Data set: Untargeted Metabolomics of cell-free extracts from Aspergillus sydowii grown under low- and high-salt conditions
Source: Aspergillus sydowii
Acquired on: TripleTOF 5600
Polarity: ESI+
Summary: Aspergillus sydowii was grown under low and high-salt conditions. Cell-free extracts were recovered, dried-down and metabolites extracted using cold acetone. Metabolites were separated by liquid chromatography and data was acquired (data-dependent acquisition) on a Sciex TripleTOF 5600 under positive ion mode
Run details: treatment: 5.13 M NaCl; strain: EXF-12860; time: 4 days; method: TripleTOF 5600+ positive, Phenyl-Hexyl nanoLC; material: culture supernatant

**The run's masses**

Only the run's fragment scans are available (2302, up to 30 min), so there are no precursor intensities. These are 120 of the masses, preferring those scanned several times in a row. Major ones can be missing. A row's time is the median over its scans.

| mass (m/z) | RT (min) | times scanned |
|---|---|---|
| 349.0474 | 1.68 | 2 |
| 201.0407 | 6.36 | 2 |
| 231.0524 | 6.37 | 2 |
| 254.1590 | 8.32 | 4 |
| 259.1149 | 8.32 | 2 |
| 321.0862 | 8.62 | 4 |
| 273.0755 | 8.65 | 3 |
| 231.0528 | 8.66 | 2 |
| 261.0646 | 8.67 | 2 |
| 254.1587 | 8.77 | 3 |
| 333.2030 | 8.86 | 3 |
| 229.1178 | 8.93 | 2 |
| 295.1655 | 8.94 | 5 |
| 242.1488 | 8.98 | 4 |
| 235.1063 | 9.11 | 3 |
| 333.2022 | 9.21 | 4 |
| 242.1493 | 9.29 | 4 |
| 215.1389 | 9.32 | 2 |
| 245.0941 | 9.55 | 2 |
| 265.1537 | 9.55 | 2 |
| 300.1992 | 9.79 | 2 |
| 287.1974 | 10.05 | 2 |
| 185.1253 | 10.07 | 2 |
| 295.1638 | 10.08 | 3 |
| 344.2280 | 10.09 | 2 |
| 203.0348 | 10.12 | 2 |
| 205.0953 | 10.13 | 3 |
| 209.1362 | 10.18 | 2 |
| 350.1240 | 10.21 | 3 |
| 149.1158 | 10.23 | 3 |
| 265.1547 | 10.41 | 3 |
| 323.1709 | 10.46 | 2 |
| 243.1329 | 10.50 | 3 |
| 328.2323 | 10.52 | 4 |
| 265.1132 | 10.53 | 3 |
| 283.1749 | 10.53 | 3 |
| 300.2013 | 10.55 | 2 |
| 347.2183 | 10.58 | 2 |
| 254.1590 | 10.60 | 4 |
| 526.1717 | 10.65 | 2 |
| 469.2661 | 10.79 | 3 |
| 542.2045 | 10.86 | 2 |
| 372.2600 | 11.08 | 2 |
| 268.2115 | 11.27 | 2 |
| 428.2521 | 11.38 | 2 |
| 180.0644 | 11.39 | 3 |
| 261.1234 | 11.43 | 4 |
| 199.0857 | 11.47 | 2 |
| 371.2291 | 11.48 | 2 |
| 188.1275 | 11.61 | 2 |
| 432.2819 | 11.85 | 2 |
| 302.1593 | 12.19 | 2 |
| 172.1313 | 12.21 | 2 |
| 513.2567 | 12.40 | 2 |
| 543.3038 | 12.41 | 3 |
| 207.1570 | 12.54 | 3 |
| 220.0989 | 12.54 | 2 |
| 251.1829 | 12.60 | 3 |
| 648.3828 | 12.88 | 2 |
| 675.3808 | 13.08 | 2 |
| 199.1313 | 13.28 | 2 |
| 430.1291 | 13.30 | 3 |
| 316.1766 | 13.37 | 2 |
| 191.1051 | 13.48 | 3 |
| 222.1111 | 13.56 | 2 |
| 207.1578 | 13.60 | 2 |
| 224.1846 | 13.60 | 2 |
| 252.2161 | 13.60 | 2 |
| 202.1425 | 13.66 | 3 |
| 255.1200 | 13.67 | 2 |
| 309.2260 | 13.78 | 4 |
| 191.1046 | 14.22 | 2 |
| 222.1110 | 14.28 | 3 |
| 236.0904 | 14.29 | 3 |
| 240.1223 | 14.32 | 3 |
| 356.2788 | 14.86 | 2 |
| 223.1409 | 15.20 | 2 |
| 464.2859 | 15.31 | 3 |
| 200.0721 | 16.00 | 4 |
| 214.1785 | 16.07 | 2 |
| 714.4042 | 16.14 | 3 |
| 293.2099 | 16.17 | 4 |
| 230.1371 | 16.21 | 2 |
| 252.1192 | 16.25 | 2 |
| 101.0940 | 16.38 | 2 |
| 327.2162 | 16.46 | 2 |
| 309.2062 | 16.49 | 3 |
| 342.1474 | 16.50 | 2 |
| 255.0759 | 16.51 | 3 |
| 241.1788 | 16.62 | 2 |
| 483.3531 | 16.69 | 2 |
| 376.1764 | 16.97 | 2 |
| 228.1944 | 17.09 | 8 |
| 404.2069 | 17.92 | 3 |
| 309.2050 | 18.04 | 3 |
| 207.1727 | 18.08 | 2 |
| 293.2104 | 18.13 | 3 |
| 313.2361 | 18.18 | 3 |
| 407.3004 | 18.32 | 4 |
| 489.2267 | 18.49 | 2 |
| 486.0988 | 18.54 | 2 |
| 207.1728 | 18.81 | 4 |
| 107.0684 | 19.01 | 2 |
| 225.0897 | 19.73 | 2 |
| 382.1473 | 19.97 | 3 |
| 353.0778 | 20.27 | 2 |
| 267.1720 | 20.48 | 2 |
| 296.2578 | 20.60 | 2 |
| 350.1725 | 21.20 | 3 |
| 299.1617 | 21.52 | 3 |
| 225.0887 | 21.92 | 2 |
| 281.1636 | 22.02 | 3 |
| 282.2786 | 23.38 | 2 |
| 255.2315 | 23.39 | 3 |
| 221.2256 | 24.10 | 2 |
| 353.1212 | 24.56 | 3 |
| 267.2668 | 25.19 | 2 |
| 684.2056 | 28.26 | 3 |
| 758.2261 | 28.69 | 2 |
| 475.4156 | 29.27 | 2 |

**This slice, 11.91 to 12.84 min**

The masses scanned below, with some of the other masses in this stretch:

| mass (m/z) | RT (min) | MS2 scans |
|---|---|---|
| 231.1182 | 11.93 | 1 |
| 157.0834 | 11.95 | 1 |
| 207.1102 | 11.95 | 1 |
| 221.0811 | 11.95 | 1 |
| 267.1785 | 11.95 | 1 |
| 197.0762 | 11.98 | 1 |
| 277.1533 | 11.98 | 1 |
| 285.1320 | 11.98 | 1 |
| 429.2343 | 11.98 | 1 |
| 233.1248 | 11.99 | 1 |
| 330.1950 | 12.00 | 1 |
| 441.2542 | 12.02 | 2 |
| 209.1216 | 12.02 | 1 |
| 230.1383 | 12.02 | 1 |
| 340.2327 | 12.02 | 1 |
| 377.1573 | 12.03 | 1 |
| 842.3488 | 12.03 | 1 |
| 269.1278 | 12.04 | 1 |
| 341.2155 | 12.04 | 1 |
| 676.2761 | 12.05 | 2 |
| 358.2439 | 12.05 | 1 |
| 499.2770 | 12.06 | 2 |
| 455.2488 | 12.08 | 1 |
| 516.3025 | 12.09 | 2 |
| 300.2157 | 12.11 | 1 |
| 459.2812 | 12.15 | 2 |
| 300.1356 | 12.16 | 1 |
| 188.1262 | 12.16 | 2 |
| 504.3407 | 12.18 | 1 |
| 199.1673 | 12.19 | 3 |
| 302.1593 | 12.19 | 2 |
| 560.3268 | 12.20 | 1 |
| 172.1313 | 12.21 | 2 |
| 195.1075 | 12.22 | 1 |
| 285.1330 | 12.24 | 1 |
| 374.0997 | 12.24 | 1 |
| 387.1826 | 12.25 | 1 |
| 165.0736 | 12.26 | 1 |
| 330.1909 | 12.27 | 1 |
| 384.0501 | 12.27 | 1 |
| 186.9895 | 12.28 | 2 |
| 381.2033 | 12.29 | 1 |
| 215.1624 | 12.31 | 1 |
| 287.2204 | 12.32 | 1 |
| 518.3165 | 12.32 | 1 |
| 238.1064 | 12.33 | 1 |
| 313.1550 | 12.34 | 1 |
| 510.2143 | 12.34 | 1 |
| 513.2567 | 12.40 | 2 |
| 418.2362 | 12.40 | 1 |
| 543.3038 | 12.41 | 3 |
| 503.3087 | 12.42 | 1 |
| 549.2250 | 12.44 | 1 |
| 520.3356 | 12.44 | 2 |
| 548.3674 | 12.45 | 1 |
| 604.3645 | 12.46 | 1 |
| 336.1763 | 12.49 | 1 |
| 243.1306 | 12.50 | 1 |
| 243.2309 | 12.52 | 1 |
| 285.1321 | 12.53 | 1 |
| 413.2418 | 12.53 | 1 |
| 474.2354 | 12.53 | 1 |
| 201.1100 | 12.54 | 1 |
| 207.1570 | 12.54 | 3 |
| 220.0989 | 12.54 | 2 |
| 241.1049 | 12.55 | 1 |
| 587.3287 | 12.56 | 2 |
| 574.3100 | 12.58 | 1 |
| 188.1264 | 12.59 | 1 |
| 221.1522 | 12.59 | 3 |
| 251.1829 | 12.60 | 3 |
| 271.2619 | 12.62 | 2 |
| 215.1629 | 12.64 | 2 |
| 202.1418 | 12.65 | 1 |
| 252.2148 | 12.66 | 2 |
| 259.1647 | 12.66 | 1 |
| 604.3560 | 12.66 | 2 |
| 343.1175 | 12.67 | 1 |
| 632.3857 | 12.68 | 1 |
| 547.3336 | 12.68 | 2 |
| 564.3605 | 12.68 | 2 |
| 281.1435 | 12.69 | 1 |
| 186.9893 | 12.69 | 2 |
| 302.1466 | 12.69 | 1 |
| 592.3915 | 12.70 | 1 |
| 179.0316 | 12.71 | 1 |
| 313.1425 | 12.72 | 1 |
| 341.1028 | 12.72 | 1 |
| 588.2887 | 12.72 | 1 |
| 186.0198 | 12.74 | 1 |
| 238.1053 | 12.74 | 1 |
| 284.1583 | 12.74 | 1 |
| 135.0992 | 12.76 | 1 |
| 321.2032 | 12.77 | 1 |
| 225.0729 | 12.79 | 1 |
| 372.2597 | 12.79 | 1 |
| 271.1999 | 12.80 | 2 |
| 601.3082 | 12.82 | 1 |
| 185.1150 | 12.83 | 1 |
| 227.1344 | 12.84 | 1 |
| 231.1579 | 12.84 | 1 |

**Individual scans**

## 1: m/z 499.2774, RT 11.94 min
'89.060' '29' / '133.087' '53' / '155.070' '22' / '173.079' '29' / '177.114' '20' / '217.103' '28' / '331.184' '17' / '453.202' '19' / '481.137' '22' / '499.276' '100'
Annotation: Tentative composition C22H43O12+.

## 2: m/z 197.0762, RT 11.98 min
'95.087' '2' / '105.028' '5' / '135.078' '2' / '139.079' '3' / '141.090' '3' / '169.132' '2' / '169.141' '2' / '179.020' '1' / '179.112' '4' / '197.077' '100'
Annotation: Tentative composition C8H14NaO4+. Another ion of the same compound would help confirm this.

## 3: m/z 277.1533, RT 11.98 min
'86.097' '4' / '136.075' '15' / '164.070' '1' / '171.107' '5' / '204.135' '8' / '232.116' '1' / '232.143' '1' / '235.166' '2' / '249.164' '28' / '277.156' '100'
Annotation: Ion formula C15H21N2O3+; adduct and structure open.

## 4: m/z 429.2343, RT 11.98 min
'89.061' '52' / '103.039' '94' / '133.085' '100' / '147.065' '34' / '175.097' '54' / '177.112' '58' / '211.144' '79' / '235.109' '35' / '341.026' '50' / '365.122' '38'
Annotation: Tentative composition C18H37O11+.
Peak formulas, by exact mass:
  177.112 C8H17O4+
  175.097 C8H15O4+
  147.065 C6H11O4+
  133.085 C6H13O3+
  103.039 C4H7O3+
  89.061 C4H9O2+

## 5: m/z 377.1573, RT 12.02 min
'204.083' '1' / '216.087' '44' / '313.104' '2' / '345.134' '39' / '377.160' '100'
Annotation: Likely COC(=O)NC(CCc1c(C)nc2n(C)c3nc[nH]c3c(=O)n12)C(=O)OC (C16H20N6O5, [M+H]+).
Ranked candidates for C16H20N6O5 [M+H]+:
  COC(=O)NC(CCc1c(C)nc2n(C)c3nc[nH]c3c(=O)n12)C(=O)OC: 0.74
  none of these: 0.26
Peak formulas, by exact mass:
  377.160 precursor
  345.134 C15H17N6O4+ (loss of CH4O)
  313.104 C14H13N6O3+

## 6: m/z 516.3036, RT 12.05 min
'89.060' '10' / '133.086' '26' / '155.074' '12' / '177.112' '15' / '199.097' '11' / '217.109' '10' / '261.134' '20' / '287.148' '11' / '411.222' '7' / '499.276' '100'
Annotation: Ion C22H46NO12+, likely [M+NH4]+ of C22H42O12; structure open. A better scan would help confirm this.
Ranked candidates for C22H42O12 [M+NH4]+:
  OCCOCCOCCOCCOC1COC2C(OCCOCCOCCOCCO)COC12: 0.41
  O=C(CCCCC(=O)OCCOCCOCCOCCO)OCCOCCOCCOCCO: 0.05
  none of these: 0.54
Peak formulas, by exact mass:
  499.276 C22H43O12+ (loss of NH3)
  411.222 C18H35O10+ (loss of C4H11NO2)
  261.134 C12H21O6+
  217.109 C10H17O5+
  199.097 C10H15O4+
  177.112 C8H17O4+
  133.086 C6H13O3+
  89.060 C4H9O2+

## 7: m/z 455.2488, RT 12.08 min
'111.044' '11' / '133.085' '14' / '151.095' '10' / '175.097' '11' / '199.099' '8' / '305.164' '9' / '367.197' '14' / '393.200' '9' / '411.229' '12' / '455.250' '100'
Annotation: Tentative composition C20H39O11+.

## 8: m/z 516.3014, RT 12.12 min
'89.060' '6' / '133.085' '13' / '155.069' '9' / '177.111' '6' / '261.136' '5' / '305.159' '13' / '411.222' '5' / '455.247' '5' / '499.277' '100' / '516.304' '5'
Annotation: Tentatively OCCOCCOCCOCCOC1COC2C(OCCOCCOCCOCCO)COC12 (C22H42O12, [M+NH4]+).
Ranked candidates for C22H42O12 [M+NH4]+:
  OCCOCCOCCOCCOC1COC2C(OCCOCCOCCOCCO)COC12: 0.56
  O=C(CCCCC(=O)OCCOCCOCCOCCO)OCCOCCOCCOCCO: 0.07
  none of these: 0.37
Peak formulas, by exact mass:
  516.304 precursor
  499.277 C22H43O12+ (loss of NH3)
  455.247 C20H39O11+ (loss of C2H7NO)
  411.222 C18H35O10+ (loss of C4H11NO2)
  177.111 C8H17O4+
  155.069 C8H11O3+
  133.085 C6H13O3+
  89.060 C4H9O2+

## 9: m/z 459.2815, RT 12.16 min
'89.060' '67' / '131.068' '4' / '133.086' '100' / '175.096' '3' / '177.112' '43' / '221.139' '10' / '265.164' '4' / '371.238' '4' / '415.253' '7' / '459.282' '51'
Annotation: Likely decaethylene glycol, OCCOCCOCCOCCOCCOCCOCCOCCOCCOCCO (C20H42O11, [M+H]+). Likely class: Organooxygen compounds.
Ranked candidates for C20H42O11 [M+H]+:
  decaethylene glycol, OCCOCCOCCOCCOCCOCCOCCOCCOCCOCCO: 0.88
  none of these: 0.12
Peak formulas, by exact mass:
  459.282 precursor
  415.253 C18H39O10+ (loss of C2H4O)
  265.164 C12H25O6+ from *CCOCCOCCOCCOCCOCCO
  221.139 C10H21O5+ from *CCOCCOCCOCCOCCO
  177.112 C8H17O4+ from *CCOCCOCCOCCO
  133.086 C6H13O3+ from *CCOCCOCCO
  89.060 C4H9O2+ from *CCOCCO

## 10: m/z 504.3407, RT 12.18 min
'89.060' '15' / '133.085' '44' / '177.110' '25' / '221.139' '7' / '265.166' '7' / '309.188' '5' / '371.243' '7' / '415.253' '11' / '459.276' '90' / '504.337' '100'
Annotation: Tentative composition C22H50NO11+.
Ranked candidates for C22H46O11 [M+NH4]+:
  CCOCCOCCOCCOCCOCCOCCOCCOCCOCCOCCO: 0.43
  none of these: 0.57
Peak formulas, by exact mass:
  504.337 precursor
  459.276 C20H43O11+ (loss of C2H7N)
  415.253 C18H39O10+ (loss of C4H11NO)
  371.243 C20H35O6+
  265.166 C12H25O6+
  221.139 C10H21O5+
  177.110 C8H17O4+
  133.085 C6H13O3+
  89.060 C4H9O2+

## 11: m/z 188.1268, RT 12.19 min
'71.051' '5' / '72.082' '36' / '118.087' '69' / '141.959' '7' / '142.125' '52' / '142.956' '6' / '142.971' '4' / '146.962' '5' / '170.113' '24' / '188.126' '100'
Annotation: Ion C9H18NO3+, likely [M+H]+ of C9H17NO3; structure open. A better scan would help confirm this.
Ranked candidates for C9H17NO3 [M+H]+:
  8-amino-7-oxononanoic acid, CC(N)C(=O)CCCCCC(=O)O: 0.23
  none of these: 0.77
Peak formulas, by exact mass:
  188.126 precursor
  118.087 C5H12NO2+ (loss of C4H6O)
  72.082 C4H10N+ (loss of C5H8O3)
  71.051 C4H7O+ (loss of C5H11NO2)

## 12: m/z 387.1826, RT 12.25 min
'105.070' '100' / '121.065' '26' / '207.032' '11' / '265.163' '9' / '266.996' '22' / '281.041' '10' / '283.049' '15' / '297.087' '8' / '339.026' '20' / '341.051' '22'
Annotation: Tentative composition C22H27O6+.
Ranked candidates for C22H26O6 [M+H]+:
  Cc1ccc(C2OC3COC(c4ccc(C)cc4)OC3C(C(O)CO)O2)cc1: 0.43
  Cc1ccc(C2OC3COC(c4ccccc4C)OC3C(C(O)CO)O2)cc1: 0.05
  Cc1cccc(C2OC3COC(c4cccc(C)c4)OC3C(C(O)CO)O2)c1: 0.03
  none of these: 0.49
Peak formulas, by exact mass:
  121.065 C8H9O+
  105.070 C8H9+

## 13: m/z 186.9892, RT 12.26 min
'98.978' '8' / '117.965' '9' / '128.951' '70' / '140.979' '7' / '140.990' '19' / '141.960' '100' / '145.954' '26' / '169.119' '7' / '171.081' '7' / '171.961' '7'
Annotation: Likely inorganic or metal-containing ion.

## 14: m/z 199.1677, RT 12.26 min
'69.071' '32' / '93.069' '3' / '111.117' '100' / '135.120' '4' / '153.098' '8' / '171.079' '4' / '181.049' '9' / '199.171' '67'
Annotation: Ion C12H23O2+, likely [M+H]+ of C12H22O2; structure open.
Ranked candidates:
  1-Octen-3-yl butyrate, C=CC(CCCCC)OC(=O)CCC as [M+H]+: 0.07
  CC(C)C(=O)OCC(C)(C)C(O)C(C)C as [M+H-H2O]+: 0.04
  none of these: 0.89
Peak formulas, by exact mass:
  199.171 precursor
  111.117 C8H15+ (loss of C4H8O2)
  69.071 C5H9+ (loss of C7H14O2)

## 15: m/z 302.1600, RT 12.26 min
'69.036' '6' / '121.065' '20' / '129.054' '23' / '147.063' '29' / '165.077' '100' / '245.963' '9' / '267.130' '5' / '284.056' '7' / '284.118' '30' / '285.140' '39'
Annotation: Tentative composition C14H24NO6+. Another ion of the same compound would help confirm this.
Peak formulas, by exact mass:
  165.077 C6H13O5+ (loss of C8H11NO)
  129.054 C6H9O3+ (loss of C8H15NO3)
  121.065 C8H9O+ (loss of C6H15NO5)

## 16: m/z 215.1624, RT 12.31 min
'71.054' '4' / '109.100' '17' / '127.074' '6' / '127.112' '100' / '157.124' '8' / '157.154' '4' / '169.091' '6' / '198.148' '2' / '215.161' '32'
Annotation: Ion C12H23O3+, likely [M+H]+ of C12H22O3; structure open.
Ranked candidates for C12H22O3 [M+H]+:
  (3-methyloxiran-2-yl)methyl octanoate, CCCCCCCC(=O)OCC1OC1C: 0.18
  CCCCCCCC(=O)OCC=CCO (in silico): 0.03
  none of these: 0.79
Peak formulas, by exact mass:
  157.124 C9H17O2+ (loss of C3H6O)
  127.112 C8H15O+ (loss of C4H8O2)
  127.074 C7H11O2+ (loss of C5H12O)
  109.100 C8H13+ (loss of C4H10O3)

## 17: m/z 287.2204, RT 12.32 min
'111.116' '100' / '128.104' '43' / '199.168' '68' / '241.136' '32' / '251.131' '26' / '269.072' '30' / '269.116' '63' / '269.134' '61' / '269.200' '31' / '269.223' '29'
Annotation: Tentatively 2,2,4-Trimethyl-1,3-pentadienol diisobutyrate, CC(C)C(=O)OCC(C)(C)C(OC(=O)C(C)C)C(C)C (C16H30O4, [M+H]+).

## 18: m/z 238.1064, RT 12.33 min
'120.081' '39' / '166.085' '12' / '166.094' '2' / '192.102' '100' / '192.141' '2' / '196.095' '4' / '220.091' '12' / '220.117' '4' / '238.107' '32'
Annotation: [M+H]+ of C12H15NO4; a weak lead is N-lactoyl-phenylalanine, CC(O)C(=O)NC(Cc1ccccc1)C(=O)O or something close to it. Likely class: Carboxylic acids and derivatives.
Ranked candidates for C12H15NO4 [M+H]+:
  N-lactoyl-phenylalanine, CC(O)C(=O)NC(Cc1ccccc1)C(=O)O: 0.20
  none of these: 0.80
Peak formulas, by exact mass:
  238.107 precursor
  192.102 C11H14NO2+ (loss of CH2O2)
  166.085 C9H12NO2+ (loss of C3H4O2)
  120.081 C8H10N+ (loss of C4H6O4)

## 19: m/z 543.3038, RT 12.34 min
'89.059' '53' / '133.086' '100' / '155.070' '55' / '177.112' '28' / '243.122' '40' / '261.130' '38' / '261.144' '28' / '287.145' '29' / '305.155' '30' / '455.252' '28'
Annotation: Ion C24H47O13+, likely [M+H]+ of C24H46O13; structure open.
Peak formulas, by exact mass:
  455.252 C20H39O11+ (loss of C4H8O2)
  287.145 C21H19O+
  261.130 C19H17O+
  243.122 C12H19O5+
  177.112 C8H17O4+
  155.070 C8H11O3+
  133.086 C6H13O3+
  89.059 C4H9O2+

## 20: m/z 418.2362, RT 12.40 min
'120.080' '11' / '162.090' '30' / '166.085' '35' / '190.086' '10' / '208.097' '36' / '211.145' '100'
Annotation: Ion C22H32N3O5+, likely [M+H]+ of C22H31N3O5; structure open.
Peak formulas, by exact mass:
  211.145 C11H19N2O2+
  208.097 C11H14NO3+
  190.086 C11H12NO2+
  166.085 C9H12NO2+
  162.090 C10H12NO+
  120.080 C8H10N+

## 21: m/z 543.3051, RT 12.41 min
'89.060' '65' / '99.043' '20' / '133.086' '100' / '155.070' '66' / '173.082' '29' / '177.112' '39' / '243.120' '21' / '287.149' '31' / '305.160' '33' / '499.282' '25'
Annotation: Ion C24H47O13+, likely [M+H]+ of C24H46O13; structure open.
Peak formulas, by exact mass:
  305.160 C14H25O7+
  287.149 C14H23O6+
  243.120 C19H15+
  177.112 C8H17O4+
  173.082 C8H13O4+
  155.070 C8H11O3+
  133.086 C6H13O3+
  99.043 C5H7O2+
  89.060 C4H9O2+

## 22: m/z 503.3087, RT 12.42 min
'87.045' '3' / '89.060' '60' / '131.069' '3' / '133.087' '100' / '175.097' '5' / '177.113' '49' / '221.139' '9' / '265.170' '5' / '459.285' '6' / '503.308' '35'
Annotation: Likely undecaethylene glycol, OCCOCCOCCOCCOCCOCCOCCOCCOCCOCCOCCO (C22H46O12, [M+H]+). Likely class: Organooxygen compounds.
Ranked candidates for C22H46O12 [M+H]+:
  undecaethylene glycol, OCCOCCOCCOCCOCCOCCOCCOCCOCCOCCOCCO: 0.83
  none of these: 0.17
Peak formulas, by exact mass:
  503.308 precursor
  459.285 C20H43O11+ (loss of C2H4O)
  221.139 C10H21O5+ from *CCOCCOCCOCCOCCO
  177.113 C8H17O4+ from *CCOCCOCCOCCO
  175.097 C8H15O4+
  133.087 C6H13O3+ from *CCOCCOCCO
  89.060 C4H9O2+ from *CCOCCO

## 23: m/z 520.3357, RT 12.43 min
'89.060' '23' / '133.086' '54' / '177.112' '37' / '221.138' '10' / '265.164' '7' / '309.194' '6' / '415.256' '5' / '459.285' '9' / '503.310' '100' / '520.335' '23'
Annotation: Elutes with scan 22, and the two masses fit one molecule, C22H46O12, as [M+H]+ there and [M+NH4]+ here. Likely undecaethylene glycol, OCCOCCOCCOCCOCCOCCOCCOCCOCCOCCOCCO (C22H46O12, [M+NH4]+). Likely class: Organooxygen compounds.
Ranked candidates for C22H46O12 [M+NH4]+:
  undecaethylene glycol, OCCOCCOCCOCCOCCOCCOCCOCCOCCOCCOCCO: 0.85
  none of these: 0.15
Peak formulas, by exact mass:
  520.335 precursor
  503.310 C22H47O12+ (loss of NH3)
  459.285 C20H43O11+ from *OCCOCCOCCOCCOCCOCCOCCOCCOCCOCCO
  415.256 C18H39O10+ from *OCCOCCOCCOCCOCCOCCOCCOCCOCCO
  265.164 C12H25O6+ from *CCOCCOCCOCCOCCOCCO
  221.138 C10H21O5+ from *CCOCCOCCOCCOCCO
  177.112 C8H17O4+ from *CCOCCOCCOCCO
  133.086 C6H13O3+ from *CCOCCOCCO
  89.060 C4H9O2+ from *CCOCCO

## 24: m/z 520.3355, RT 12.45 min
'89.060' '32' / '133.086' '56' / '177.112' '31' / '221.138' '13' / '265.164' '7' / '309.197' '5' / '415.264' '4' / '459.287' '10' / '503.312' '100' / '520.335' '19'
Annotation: Elutes with scan 22, and the two masses fit one molecule, C22H46O12, as [M+H]+ there and [M+NH4]+ here. Likely undecaethylene glycol, OCCOCCOCCOCCOCCOCCOCCOCCOCCOCCOCCO (C22H46O12, [M+NH4]+). Likely class: Organooxygen compounds.
Ranked candidates for C22H46O12 [M+NH4]+:
  undecaethylene glycol, OCCOCCOCCOCCOCCOCCOCCOCCOCCOCCOCCO: 0.84
  none of these: 0.16
Peak formulas, by exact mass:
  520.335 precursor
  503.312 C22H47O12+ (loss of NH3)
  265.164 C12H25O6+ from *CCOCCOCCOCCOCCOCCO
  221.138 C10H21O5+ from *CCOCCOCCOCCOCCO
  177.112 C8H17O4+ from *CCOCCOCCOCCO
  133.086 C6H13O3+ from *CCOCCOCCO
  89.060 C4H9O2+ from *CCOCCO

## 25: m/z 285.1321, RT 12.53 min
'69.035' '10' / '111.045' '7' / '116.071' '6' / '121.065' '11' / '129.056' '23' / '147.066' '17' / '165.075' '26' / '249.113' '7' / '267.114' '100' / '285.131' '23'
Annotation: Tentative composition C14H21O6+. A better scan would help confirm this.

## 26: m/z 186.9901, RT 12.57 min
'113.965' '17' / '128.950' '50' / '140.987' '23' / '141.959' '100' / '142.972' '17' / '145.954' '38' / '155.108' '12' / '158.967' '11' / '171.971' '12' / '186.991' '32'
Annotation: Likely inorganic or metal-containing ion.

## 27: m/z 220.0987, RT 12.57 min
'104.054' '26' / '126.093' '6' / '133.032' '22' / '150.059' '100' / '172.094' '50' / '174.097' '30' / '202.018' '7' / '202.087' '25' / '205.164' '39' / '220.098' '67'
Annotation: [M+H]+ of C9H17NO3S; a weak lead is Met-C4:0, CCCC(=O)NC(CCSC)C(=O)O or something close to it. Likely class: Carboxylic acids and derivatives.
Ranked candidates for C9H17NO3S [M+H]+:
  Met-C4:0, CCCC(=O)NC(CCSC)C(=O)O: 0.31
  none of these: 0.69
Peak formulas, by exact mass:
  220.098 precursor
  150.059 C5H12NO2S+ (loss of C4H6O)
  133.032 C5H9O2S+ (loss of C4H9NO)
  126.093 C7H12NO+ (loss of C2H6O2S)
  104.054 C4H10NS+ (loss of C5H8O3)

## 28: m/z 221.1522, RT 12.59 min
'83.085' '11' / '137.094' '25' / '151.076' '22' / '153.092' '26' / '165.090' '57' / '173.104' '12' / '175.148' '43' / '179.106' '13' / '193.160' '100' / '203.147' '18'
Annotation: Ion C14H21O2+, likely [M+H]+ of C14H20O2; structure open.
Ranked candidates for C14H20O2 [M+H]+:
  2,6-Di-tert-butyl-1,4-benzoquinone, CC(C)(C)C1=CC(=O)C=C(C(C)(C)C)C1=O: 0.13
  3,5-Di-tert-butyl-o-benzoquinone, CC(C)(C)C1=CC(=O)C(=O)C(C(C)(C)C)=C1: 0.09
  CC(C)(C)C1=CC(=O)C(C(C)(C)C)=CC1=O: 0.05
  none of these: 0.73
Peak formulas, by exact mass:
  193.160 C13H21O+ (loss of CO)
  179.106 C11H15O2+ (loss of C3H6)
  175.148 C13H19+ (loss of CH2O2)
  165.090 C10H13O2+ (loss of C4H8)
  153.092 C9H13O2+ (loss of C5H8)
  151.076 C9H11O2+ (loss of C5H10)
  83.085 C6H11+ (loss of C8H10O2)

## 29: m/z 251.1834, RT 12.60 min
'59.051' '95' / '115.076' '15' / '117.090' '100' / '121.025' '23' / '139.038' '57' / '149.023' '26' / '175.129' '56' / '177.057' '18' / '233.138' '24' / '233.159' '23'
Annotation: Tentatively Tetrapropylene glycol, CC(O)COC(C)COC(C)COC(C)CO (C12H26O5, [M+H]+).

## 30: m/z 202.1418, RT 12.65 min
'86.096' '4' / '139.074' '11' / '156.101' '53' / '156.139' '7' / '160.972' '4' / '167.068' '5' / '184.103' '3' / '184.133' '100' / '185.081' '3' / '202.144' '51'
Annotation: Ion C10H20NO3+, likely [M+H]+ of C10H19NO3; structure open.
Peak formulas, by exact mass:
  202.144 precursor
  184.133 C10H18NO2+ (loss of H2O)
  156.139 C9H18NO+ (loss of CH2O2)
  156.101 C8H14NO2+ (loss of C2H6O)
  139.074 C8H11O2+
  86.096 C5H12N+ (loss of C5H8O3)

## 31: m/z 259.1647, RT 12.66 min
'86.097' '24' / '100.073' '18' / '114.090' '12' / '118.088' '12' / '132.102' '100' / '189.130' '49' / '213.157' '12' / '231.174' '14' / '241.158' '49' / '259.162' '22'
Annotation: Tentative composition C12H23N2O4+.

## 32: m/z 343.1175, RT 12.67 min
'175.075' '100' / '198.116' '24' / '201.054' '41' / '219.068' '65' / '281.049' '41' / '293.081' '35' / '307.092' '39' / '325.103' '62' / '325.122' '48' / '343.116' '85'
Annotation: Tentative composition C19H19O6+.

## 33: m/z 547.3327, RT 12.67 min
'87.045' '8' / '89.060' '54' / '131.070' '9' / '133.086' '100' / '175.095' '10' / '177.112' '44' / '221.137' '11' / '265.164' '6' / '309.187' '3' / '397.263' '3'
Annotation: Tentatively dodecaethylene glycol, OCCOCCOCCOCCOCCOCCOCCOCCOCCOCCOCCOCCO (C24H50O13, [M+H]+). Likely class: Organooxygen compounds.
Ranked candidates for C24H50O13 [M+H]+:
  dodecaethylene glycol, OCCOCCOCCOCCOCCOCCOCCOCCOCCOCCOCCOCCO: 0.70
  none of these: 0.30
Peak formulas, by exact mass:
  265.164 C12H25O6+
  221.137 C10H21O5+
  177.112 C8H17O4+
  175.095 C8H15O4+
  133.086 C6H13O3+
  131.070 C6H11O3+
  89.060 C4H9O2+
  87.045 C4H7O2+

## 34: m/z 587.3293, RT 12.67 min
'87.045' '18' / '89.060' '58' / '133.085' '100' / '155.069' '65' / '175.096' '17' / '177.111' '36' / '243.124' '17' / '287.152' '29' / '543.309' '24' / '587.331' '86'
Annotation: Tentative composition C26H51O14+.
Peak formulas, by exact mass:
  587.331 precursor
  287.152 C14H23O6+
  243.124 C12H19O5+
  177.111 C8H17O4+
  175.096 C8H15O4+
  155.069 C8H11O3+
  133.085 C6H13O3+
  89.060 C4H9O2+
  87.045 C4H7O2+

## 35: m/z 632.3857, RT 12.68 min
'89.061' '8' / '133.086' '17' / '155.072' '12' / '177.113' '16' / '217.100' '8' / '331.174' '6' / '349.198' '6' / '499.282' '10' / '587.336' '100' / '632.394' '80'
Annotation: Tentative composition C28H58NO14+. The call may need more than this one scan.

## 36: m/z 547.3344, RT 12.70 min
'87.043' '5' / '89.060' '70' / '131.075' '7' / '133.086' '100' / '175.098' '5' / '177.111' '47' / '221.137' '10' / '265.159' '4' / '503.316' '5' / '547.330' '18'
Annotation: Tentatively dodecaethylene glycol, OCCOCCOCCOCCOCCOCCOCCOCCOCCOCCOCCOCCO (C24H50O13, [M+H]+). Likely class: Organooxygen compounds.
Ranked candidates for C24H50O13 [M+H]+:
  dodecaethylene glycol, OCCOCCOCCOCCOCCOCCOCCOCCOCCOCCOCCOCCO: 0.70
  none of these: 0.30
Peak formulas, by exact mass:
  547.330 precursor
  265.159 C19H21O+
  221.137 C10H21O5+
  177.111 C8H17O4+
  175.098 C8H15O4+
  133.086 C6H13O3+
  89.060 C4H9O2+
  87.043 C4H7O2+

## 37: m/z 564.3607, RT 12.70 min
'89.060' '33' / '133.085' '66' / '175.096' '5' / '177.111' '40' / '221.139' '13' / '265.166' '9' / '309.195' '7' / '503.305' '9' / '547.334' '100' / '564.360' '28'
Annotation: Elutes with scan 33, and together they fit one molecule, C24H50O13, as [M+H]+ there and [M+NH4]+ here. dodecaethylene glycol, OCCOCCOCCOCCOCCOCCOCCOCCOCCOCCOCCOCCO; C24H50O13, [M+NH4]+. No standard was run. Likely class: Organooxygen compounds.
Ranked candidates for C24H50O13 [M+NH4]+:
  dodecaethylene glycol, OCCOCCOCCOCCOCCOCCOCCOCCOCCOCCOCCOCCO: 0.96
  none of these: 0.04
Peak formulas, by exact mass:
  564.360 precursor
  547.334 C24H51O13+ (loss of NH3)
  503.305 C22H47O12+ from *OCCOCCOCCOCCOCCOCCOCCOCCOCCOCCOCCO
  265.166 C12H25O6+ from *CCOCCOCCOCCOCCOCCO
  221.139 C10H21O5+ from *CCOCCOCCOCCOCCO
  177.111 C8H17O4+ from *CCOCCOCCOCCO
  175.096 C8H15O4+
  133.085 C6H13O3+ from *CCOCCOCCO
  89.060 C4H9O2+ from *CCOCCO

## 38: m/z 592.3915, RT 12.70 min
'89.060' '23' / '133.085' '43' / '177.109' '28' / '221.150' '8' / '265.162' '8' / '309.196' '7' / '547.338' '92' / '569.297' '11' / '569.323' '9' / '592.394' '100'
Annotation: Ion C26H58NO13+, likely [M+NH4]+ of C26H54O13; structure open. Likely class: Organooxygen compounds.
Ranked candidates for C26H54O13 [M+NH4]+:
  CCOCCOCCOCCOCCOCCOCCOCCOCCOCCOCCOCCOCCO: 0.45
  OCCOCCOCCOCCOCCOCCCCOCCOCCOCCOCCOCCOCCO: 0.22
  none of these: 0.33
Peak formulas, by exact mass:
  592.394 precursor
  547.338 C24H51O13+ (loss of C2H7N)
  265.162 C12H25O6+
  133.085 C6H13O3+
  89.060 C4H9O2+

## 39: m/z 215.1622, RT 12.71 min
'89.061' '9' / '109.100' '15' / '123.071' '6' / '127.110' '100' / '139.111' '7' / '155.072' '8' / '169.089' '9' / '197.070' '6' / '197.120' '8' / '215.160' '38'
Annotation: Tentative composition C12H23O3+. A better scan would help confirm this.
Peak formulas, by exact mass:
  139.111 C9H15O+ (loss of C3H8O2)
  127.110 C8H15O+ (loss of C4H8O2)
  109.100 C8H13+ (loss of C4H10O3)

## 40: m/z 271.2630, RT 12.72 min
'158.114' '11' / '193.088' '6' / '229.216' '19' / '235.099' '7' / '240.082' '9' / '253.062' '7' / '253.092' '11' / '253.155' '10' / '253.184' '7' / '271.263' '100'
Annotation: Tentative composition C17H35O2+.

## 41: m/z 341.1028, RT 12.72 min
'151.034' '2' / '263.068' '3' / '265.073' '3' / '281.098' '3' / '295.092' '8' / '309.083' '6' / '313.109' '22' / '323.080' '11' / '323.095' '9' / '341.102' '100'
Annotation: Tentative composition C19H17O6+.
Peak formulas, by exact mass:
  341.102 precursor
  323.095 C19H15O5+ (loss of H2O)
  313.109 C18H17O5+ (loss of CO)
  265.073 C13H13O6+ (loss of C6H4)
  263.068 C17H11O3+ (loss of C2H6O3)

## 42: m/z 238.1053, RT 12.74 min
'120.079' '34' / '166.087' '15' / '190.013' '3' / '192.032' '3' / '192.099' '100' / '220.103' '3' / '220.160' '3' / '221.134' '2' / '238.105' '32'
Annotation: Tentatively N-lactoyl-phenylalanine, CC(O)C(=O)NC(Cc1ccccc1)C(=O)O (C12H15NO4, [M+H]+).

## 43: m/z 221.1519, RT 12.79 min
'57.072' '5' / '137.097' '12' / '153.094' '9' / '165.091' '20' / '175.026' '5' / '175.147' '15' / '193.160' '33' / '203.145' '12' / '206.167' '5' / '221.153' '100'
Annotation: Ion C14H21O2+, likely [M+H]+ of C14H20O2; structure open.
Ranked candidates for C14H20O2 [M+H]+:
  2,6-Di-tert-butyl-1,4-benzoquinone, CC(C)(C)C1=CC(=O)C=C(C(C)(C)C)C1=O: 0.13
  3,5-Di-tert-butyl-o-benzoquinone, CC(C)(C)C1=CC(=O)C(=O)C(C(C)(C)C)=C1: 0.09
  CC(C)(C)C1=CC(=O)C(C(C)(C)C)=CC1=O: 0.05
  none of these: 0.73
Peak formulas, by exact mass:
  221.153 precursor
  203.145 C14H19O+ (loss of H2O)
  193.160 C13H21O+ (loss of CO)
  175.147 C13H19+ (loss of CH2O2)
  165.091 C10H13O2+ (loss of C4H8)
  137.097 C9H13O+ (loss of C5H8O)

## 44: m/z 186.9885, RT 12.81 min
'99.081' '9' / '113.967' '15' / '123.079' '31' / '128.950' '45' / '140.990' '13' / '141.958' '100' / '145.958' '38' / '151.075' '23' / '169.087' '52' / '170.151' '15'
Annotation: Likely inorganic or metal-containing ion.

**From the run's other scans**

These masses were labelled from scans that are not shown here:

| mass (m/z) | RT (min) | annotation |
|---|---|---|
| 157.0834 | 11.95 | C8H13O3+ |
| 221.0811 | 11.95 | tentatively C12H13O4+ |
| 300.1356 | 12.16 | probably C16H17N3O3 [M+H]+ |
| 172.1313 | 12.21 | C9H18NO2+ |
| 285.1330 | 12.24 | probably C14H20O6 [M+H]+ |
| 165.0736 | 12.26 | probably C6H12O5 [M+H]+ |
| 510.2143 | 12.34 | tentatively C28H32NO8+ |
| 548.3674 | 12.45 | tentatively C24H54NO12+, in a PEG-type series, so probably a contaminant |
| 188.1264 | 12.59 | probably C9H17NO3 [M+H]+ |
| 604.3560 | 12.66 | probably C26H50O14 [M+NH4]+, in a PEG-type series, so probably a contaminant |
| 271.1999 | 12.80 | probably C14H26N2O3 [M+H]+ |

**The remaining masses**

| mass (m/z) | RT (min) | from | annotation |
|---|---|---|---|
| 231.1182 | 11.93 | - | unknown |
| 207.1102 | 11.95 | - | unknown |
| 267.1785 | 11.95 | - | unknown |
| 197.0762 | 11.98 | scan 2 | tentatively C8H14NaO4+ |
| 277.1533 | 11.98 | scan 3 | probably C15H21N2O3+ |
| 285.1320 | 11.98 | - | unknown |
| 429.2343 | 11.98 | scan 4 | tentatively C18H37O11+ |
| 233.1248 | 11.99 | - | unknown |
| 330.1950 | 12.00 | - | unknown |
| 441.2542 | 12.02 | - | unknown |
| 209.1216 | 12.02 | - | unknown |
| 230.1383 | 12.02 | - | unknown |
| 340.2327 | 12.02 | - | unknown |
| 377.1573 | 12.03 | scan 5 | likely COC(=O)NC(CCc1c(C)nc2n(C)c3nc[nH]c3c(=O)n12)C(=O)OC, C16H20N6O5 [M+H]+ |
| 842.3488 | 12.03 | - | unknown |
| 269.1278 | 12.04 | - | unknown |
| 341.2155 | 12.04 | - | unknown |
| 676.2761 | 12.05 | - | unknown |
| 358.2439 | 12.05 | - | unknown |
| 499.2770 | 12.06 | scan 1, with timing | probably [M+H]+ of the molecule that gives 516.3025 (tentatively OCCOCCOCCOCCOC1COC2C(OCCOCCOCCOCCO)COC12), usually a lab contaminant |
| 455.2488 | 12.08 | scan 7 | tentatively C20H39O11+, in a PEG-type series, so probably a contaminant |
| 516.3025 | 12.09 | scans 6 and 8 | tentatively OCCOCCOCCOCCOC1COC2C(OCCOCCOCCOCCO)COC12, C22H42O12 [M+NH4]+, usually a lab contaminant |
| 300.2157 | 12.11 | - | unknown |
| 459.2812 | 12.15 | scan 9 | likely decaethylene glycol, C20H42O11 [M+H]+, usually a lab contaminant |
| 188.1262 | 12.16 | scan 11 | probably C9H17NO3 [M+H]+ |
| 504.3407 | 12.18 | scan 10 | tentatively C22H50NO11+, in a PEG-type series, so probably a contaminant |
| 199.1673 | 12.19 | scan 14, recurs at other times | probably C12H22O2 [M+H]+ (perhaps background, or a peak's tail) |
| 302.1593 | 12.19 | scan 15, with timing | probably [M+NH4]+ of the molecule that gives 285.1330 (C14H20O6) |
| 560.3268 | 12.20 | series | probably an ethoxylated polymer, in a series with steps of C2H4O |
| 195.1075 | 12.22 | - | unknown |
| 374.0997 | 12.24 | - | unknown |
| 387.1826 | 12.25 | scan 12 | tentatively C22H27O6+ |
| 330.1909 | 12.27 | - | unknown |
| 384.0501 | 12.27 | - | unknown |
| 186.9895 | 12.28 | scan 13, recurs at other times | probably an inorganic or metal-containing ion (perhaps background, or a peak's tail) |
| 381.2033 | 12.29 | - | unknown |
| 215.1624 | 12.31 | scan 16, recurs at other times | probably C12H22O3 [M+H]+ (perhaps background, or a peak's tail) |
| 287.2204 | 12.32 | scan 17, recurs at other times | tentatively 2,2,4-Trimethyl-1,3-pentadienol diisobutyrate, C16H30O4 [M+H]+, usually a lab contaminant (perhaps background, or a peak's tail) |
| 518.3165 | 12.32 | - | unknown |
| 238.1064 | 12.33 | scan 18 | tentatively N-lactoyl-phenylalanine or an isomer, C12H15NO4 [M+H]+ |
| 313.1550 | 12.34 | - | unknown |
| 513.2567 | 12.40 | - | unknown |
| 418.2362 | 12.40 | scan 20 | probably C22H31N3O5 [M+H]+ |
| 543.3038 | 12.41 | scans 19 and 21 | probably C24H46O13 [M+H]+, in a PEG-type series, so probably a contaminant |
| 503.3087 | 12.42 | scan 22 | likely undecaethylene glycol, C22H46O12 [M+H]+, usually a lab contaminant |
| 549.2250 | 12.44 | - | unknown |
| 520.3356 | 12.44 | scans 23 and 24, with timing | probably [M+NH4]+ of the molecule that gives 503.3087 (likely undecaethylene glycol), usually a lab contaminant |
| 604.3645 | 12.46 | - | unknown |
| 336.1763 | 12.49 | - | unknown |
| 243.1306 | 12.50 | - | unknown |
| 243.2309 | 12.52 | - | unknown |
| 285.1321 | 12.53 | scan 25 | tentatively C14H21O6+ |
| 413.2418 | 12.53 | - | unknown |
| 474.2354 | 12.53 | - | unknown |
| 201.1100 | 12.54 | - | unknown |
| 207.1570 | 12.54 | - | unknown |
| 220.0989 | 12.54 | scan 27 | tentatively Met-C4:0 or an isomer, C9H17NO3S [M+H]+ |
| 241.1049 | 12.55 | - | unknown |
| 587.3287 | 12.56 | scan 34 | tentatively C26H51O14+, in a PEG-type series, so probably a contaminant |
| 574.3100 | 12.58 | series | probably an ethoxylated polymer, in a series with steps of C2H4O |
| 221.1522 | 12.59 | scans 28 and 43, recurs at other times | probably C14H20O2 [M+H]+ (perhaps background, or a peak's tail) |
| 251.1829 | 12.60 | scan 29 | tentatively Tetrapropylene glycol, C12H26O5 [M+H]+, usually a lab contaminant |
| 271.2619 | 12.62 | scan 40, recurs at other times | tentatively C17H35O2+ (perhaps background, or a peak's tail) |
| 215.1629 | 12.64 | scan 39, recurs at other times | tentatively C12H23O3+ (perhaps background, or a peak's tail) |
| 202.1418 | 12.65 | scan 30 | probably C10H19NO3 [M+H]+ |
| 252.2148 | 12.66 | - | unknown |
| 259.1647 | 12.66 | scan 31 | tentatively C12H23N2O4+ |
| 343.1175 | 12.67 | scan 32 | tentatively C19H19O6+ |
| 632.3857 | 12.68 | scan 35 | tentatively C28H58NO14+ |
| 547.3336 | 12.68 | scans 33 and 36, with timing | probably [M+H]+ of the molecule that gives 564.3605 (dodecaethylene glycol), usually a lab contaminant |
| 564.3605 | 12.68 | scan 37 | dodecaethylene glycol, C24H50O13 [M+NH4]+, usually a lab contaminant |
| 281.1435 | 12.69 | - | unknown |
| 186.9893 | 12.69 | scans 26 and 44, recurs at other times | probably an inorganic or metal-containing ion (perhaps background, or a peak's tail) |
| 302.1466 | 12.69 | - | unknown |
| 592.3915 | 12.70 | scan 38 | probably C26H54O13 [M+NH4]+, in a PEG-type series, so probably a contaminant |
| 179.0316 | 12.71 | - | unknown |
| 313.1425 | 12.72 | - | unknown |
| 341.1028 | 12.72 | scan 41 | tentatively C19H17O6+ |
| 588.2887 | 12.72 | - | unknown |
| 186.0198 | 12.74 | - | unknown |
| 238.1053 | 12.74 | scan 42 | tentatively N-lactoyl-phenylalanine, C12H15NO4 [M+H]+ |
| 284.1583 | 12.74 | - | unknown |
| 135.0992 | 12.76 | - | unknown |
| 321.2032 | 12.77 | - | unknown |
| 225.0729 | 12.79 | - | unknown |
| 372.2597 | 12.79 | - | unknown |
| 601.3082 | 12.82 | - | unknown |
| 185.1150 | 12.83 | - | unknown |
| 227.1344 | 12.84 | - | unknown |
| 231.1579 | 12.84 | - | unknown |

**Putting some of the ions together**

- At 12.09 min, 2 masses probably come from one molecule, tentatively OCCOCCOCCOCCOC1COC2C(OCCOCCOCCOCCO)COC12 (C22H42O12), usually a lab contaminant: 516.3025 [M+NH4]+ and 499.2770 [M+H]+.
- At 12.24 min, 2 masses probably come from one molecule, C14H20O6: 285.1330 [M+H]+ and 302.1593 [M+NH4]+.
- At 12.42 min, 2 masses probably come from one molecule, likely undecaethylene glycol (C22H46O12), usually a lab contaminant: 503.3087 [M+H]+ and 520.3356 [M+NH4]+.
- At 12.68 min, 2 masses probably come from one molecule, dodecaethylene glycol (C24H50O13), usually a lab contaminant: 564.3605 [M+NH4]+ and 547.3336 [M+H]+.